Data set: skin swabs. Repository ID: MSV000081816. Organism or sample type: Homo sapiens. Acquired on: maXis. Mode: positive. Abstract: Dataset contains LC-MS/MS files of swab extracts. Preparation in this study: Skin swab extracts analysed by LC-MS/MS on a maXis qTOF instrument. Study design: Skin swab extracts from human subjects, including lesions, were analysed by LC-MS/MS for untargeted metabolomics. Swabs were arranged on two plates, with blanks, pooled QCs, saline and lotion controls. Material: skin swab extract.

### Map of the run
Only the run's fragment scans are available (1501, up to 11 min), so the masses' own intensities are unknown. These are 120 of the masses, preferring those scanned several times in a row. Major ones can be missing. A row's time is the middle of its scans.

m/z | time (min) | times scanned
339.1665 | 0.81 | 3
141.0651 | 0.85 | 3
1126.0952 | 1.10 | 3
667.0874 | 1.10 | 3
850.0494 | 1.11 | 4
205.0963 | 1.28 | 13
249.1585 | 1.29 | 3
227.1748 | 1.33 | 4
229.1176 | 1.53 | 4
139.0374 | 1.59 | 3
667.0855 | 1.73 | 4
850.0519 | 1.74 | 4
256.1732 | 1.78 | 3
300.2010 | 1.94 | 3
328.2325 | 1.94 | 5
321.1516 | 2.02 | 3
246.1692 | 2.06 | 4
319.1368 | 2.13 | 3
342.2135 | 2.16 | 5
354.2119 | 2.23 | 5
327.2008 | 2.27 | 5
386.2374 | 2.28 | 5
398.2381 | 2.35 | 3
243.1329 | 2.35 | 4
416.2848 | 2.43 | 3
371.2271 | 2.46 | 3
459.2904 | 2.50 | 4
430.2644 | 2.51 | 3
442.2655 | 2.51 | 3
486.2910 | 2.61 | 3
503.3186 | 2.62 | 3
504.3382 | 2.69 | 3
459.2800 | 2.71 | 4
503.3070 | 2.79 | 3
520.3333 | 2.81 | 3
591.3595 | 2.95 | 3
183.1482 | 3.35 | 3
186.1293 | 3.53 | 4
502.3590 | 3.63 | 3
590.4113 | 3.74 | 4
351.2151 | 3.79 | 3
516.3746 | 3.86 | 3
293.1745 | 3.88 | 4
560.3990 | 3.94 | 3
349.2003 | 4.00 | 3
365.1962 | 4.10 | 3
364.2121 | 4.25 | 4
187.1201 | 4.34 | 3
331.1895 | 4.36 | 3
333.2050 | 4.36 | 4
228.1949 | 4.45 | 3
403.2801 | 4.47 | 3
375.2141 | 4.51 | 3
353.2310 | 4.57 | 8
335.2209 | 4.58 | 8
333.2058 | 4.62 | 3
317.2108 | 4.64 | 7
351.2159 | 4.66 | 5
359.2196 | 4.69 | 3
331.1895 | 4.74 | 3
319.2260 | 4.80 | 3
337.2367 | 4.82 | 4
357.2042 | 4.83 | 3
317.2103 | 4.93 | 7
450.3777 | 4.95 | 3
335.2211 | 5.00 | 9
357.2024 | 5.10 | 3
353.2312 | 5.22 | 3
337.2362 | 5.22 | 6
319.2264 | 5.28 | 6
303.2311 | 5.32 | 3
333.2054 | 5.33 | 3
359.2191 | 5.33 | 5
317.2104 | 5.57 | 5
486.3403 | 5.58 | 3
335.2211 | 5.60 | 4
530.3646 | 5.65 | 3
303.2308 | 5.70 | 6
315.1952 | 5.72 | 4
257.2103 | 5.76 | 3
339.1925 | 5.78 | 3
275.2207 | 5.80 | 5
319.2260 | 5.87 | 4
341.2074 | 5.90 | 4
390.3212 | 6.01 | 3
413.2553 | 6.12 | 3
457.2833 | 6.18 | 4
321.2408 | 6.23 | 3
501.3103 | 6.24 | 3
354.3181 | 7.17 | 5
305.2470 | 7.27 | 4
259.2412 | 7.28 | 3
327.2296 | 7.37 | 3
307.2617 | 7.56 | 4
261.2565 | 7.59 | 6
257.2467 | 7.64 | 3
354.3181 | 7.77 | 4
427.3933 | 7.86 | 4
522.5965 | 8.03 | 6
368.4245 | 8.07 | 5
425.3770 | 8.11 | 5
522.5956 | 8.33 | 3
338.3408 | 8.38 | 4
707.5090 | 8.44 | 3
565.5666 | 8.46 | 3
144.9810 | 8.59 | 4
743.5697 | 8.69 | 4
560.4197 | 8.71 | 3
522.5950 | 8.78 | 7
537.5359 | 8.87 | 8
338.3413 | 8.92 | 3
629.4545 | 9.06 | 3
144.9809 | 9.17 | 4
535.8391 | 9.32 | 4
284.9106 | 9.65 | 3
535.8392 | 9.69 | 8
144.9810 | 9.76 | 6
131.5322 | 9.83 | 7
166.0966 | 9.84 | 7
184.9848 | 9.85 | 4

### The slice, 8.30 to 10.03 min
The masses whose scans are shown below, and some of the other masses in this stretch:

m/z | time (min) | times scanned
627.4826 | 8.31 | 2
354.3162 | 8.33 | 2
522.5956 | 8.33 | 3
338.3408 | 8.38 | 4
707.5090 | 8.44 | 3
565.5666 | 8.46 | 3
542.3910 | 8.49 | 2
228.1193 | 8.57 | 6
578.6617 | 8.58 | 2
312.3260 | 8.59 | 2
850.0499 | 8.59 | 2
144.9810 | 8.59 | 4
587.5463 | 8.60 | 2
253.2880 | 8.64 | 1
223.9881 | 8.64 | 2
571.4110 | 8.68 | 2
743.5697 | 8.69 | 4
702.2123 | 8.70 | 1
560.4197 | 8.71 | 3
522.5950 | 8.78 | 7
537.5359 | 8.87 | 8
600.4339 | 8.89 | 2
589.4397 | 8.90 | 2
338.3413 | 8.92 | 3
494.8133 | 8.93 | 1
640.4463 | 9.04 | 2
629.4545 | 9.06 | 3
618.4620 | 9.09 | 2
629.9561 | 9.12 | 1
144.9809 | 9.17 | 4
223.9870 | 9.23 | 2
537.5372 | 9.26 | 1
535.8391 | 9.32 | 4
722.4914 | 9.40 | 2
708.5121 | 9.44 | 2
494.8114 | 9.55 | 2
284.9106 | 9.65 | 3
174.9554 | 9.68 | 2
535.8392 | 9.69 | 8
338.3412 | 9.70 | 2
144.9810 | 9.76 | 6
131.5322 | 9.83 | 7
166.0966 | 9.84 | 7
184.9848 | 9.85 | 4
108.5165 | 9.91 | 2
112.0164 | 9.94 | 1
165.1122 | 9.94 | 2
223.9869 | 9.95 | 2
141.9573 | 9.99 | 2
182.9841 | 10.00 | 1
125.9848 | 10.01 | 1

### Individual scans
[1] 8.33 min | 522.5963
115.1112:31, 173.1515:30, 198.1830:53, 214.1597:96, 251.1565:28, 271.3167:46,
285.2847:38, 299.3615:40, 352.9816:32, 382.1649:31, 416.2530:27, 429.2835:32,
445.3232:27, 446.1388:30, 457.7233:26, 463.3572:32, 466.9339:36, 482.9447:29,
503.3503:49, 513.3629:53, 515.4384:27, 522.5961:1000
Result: Tentative composition C36H76N+.

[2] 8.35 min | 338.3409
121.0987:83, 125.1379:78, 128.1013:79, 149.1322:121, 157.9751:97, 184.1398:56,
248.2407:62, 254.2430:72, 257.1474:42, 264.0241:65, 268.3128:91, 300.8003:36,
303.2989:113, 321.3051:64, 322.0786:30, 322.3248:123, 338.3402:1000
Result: Tentative composition C22H44NO+.

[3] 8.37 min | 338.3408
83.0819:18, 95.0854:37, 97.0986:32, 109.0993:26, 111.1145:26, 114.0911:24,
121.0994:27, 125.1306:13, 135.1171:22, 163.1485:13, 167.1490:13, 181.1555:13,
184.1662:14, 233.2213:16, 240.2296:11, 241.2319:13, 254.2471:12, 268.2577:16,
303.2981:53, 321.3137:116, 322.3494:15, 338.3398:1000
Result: Peaks explained: 321.3137 C22H41O+, 121.0994 C9H13+, 95.0854 C7H11+. Tentatively the lipid FA 22:1 amide (C22H43NO, [M+H]+). (p = 0.58)

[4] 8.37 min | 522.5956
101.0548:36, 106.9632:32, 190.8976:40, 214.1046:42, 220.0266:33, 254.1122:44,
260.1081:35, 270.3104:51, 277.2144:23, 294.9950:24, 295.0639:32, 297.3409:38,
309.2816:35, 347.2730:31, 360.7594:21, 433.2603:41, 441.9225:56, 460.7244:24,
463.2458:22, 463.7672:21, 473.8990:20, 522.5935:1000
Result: Tentative composition C36H76N+. A better scan would help confirm this.

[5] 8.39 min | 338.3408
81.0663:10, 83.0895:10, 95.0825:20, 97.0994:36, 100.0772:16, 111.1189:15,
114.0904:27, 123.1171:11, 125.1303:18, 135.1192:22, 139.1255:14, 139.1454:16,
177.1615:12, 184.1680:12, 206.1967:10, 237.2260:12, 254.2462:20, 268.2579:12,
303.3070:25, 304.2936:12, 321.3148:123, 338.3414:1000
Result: Fragment formulas: 321.3148 C22H41O+, 303.3070 C22H39+, 114.0904 C6H12NO+, 97.0994 C7H13+. Probably FA 22:1 amide, C22H43NO, as [M+H]+. (p = 0.75)

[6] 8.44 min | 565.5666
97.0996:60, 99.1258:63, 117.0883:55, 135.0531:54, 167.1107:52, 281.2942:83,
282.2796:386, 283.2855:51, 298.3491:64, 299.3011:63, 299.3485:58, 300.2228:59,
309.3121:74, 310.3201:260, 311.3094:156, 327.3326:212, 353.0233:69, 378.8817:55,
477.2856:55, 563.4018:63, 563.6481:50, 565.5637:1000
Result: Ion formula C36H73N2O2+; adduct and structure open. A better scan would help confirm this.

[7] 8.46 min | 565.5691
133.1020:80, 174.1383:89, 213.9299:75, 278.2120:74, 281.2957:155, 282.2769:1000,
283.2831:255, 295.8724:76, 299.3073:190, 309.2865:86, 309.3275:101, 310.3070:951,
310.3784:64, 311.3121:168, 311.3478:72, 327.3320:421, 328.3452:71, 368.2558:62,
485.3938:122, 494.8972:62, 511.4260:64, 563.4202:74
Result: [M+H]+ of C36H72N2O2; a weak lead is N-[2-(hexadecanoylamino)ethyl]octadecanamide, CCCCCCCCCCCCCCCCCC(=O)NCCNC(=O)CCCCCCCCCCCCCCC or something close to it. A better scan would help confirm this. (p = 0.69)

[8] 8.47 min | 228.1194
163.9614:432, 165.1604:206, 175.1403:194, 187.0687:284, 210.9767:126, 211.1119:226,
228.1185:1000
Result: Tentative composition C9H19NNaO4+. This ion alone may not settle the call. Some main peaks are unassigned, so the spectrum may be mixed.

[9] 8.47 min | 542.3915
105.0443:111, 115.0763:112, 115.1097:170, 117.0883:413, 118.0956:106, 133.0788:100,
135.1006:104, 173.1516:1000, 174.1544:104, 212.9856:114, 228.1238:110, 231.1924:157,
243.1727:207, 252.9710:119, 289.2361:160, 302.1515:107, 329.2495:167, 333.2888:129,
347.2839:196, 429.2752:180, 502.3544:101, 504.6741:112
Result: Low-mass fragments fit 135.1006 C6H15O3+, 118.0956 C4H12N3O+.

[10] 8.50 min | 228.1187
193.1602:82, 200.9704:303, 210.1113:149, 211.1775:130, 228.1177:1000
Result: Ion formula C9H19NNaO4+; adduct and structure open. This ion alone may not settle the call.

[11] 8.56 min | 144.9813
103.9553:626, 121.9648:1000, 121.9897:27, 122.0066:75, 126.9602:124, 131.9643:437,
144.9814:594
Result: Reads as inorganic or metal-containing ion. (p = 0.80)

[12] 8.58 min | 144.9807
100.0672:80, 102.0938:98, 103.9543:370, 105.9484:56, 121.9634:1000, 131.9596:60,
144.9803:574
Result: Probably not a sample metabolite as such: iron adduct ion, FeC3H7NO2+. A better scan would help confirm this. (p = 0.93)

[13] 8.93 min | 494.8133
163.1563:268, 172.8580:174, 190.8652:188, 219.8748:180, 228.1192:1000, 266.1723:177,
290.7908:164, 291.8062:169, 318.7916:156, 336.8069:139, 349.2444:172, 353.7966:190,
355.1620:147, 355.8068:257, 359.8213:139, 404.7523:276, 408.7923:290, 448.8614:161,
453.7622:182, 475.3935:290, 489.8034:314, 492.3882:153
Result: Losses from the precursor: C2H8NO4P to 353.7966. Low-mass fragments fit 163.1563 C6H19N4O+.

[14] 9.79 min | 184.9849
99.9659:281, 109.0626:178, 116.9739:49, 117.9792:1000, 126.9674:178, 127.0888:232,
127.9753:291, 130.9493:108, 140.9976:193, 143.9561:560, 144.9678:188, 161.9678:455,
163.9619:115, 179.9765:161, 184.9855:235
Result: Reads as inorganic or metal-containing ion. (p = 0.80)

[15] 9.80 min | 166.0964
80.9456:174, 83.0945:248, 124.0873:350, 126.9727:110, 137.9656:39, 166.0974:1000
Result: Ion formula C8H12N3O+; adduct and structure open. A better scan would help confirm this.

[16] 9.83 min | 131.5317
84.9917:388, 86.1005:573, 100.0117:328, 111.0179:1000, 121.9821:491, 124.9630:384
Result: Reads as inorganic or metal-containing ion. A better scan would help confirm this. (p = 0.74)

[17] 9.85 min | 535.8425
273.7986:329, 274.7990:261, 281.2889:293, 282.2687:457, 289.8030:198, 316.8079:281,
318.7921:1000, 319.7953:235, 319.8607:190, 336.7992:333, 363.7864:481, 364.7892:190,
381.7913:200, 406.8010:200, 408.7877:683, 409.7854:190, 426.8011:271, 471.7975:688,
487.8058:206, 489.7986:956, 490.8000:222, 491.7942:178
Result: Losses from the precursor: C2H6O to 489.7986, C5H7NO3 to 406.8010.

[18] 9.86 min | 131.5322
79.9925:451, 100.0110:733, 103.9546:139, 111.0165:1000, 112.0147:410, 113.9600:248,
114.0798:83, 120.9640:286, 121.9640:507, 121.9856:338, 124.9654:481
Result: Reads as inorganic or metal-containing ion. A better scan would help confirm this. (p = 0.71)

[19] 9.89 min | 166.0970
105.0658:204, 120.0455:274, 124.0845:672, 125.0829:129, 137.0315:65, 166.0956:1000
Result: Ion formula C8H12N3O+; adduct and structure open. A better scan would help confirm this.

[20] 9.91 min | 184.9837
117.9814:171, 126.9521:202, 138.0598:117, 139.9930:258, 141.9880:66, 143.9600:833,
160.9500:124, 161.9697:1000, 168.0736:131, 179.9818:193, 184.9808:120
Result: Reads as inorganic or metal-containing ion. (p = 0.80)

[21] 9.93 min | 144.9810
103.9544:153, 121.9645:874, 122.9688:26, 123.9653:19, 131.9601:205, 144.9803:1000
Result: Reads as inorganic or metal-containing ion. (p = 0.80)

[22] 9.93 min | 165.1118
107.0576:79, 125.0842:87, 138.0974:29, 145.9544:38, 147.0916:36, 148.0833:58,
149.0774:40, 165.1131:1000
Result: Tentative composition C8H13N4+. A better scan would help confirm this.

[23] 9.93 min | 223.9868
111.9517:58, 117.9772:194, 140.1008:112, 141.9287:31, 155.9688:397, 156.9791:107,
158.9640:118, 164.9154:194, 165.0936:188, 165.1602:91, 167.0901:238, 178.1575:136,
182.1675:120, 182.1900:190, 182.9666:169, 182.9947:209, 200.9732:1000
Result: Reads as inorganic or metal-containing ion. A better scan would help confirm this. (p = 0.70)

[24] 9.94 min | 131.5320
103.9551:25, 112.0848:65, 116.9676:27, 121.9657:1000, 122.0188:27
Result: Reads as inorganic or metal-containing ion. A better scan would help confirm this. (p = 0.77)

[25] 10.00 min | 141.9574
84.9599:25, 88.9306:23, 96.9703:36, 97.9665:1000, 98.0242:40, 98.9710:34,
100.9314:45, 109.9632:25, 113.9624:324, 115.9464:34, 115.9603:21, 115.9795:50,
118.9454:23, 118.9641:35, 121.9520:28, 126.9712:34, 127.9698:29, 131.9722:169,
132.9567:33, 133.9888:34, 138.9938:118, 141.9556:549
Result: Reads as inorganic or metal-containing ion. (p = 0.80)

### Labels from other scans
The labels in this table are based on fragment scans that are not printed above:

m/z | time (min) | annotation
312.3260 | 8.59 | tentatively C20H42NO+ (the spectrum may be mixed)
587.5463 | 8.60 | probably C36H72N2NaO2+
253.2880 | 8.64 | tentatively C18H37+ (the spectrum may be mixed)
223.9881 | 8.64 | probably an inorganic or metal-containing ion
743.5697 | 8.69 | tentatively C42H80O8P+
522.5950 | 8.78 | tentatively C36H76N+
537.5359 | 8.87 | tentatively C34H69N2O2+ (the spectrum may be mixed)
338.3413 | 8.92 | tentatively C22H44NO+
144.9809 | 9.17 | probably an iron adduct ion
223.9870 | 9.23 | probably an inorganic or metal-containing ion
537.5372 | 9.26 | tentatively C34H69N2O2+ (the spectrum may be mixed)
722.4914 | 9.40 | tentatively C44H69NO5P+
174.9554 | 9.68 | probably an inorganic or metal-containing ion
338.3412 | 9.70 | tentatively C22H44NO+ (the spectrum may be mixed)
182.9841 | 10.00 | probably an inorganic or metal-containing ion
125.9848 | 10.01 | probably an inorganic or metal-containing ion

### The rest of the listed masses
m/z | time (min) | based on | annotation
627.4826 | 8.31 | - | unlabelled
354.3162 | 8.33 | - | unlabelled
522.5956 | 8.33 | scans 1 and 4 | tentatively C36H76N+
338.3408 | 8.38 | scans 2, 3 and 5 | likely FA 22:1 amide, C22H43NO [M+H]+, usually a lab contaminant
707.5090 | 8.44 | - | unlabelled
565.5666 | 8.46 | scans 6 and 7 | tentatively N-[2-(hexadecanoylamino)ethyl]octadecanamide or an isomer, C36H72N2O2 [M+H]+, usually a lab contaminant
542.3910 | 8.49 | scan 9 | unlabelled
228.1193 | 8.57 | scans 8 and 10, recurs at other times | tentatively C9H19NNaO4+ (the spectrum may be mixed) (perhaps background, or a peak's tail)
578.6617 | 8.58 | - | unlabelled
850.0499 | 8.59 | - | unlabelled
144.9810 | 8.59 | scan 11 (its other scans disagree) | probably an inorganic or metal-containing ion
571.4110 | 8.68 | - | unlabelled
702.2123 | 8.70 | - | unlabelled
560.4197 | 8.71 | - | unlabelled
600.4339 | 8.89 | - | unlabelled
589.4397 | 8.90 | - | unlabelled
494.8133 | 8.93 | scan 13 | unlabelled
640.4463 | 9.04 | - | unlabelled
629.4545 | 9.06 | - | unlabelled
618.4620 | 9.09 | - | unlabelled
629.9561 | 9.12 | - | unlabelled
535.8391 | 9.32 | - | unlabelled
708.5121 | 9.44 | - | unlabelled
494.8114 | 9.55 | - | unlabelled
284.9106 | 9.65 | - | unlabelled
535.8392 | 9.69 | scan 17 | unlabelled
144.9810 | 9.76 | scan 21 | probably an inorganic or metal-containing ion
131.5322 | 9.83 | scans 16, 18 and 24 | probably an inorganic or metal-containing ion
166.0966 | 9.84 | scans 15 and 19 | probably C8H12N3O+
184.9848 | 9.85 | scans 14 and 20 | probably an inorganic or metal-containing ion
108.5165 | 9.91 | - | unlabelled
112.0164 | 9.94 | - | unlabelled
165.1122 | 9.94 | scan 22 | tentatively C8H13N4+
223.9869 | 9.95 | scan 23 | probably an inorganic or metal-containing ion
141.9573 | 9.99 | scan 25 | probably an inorganic or metal-containing ion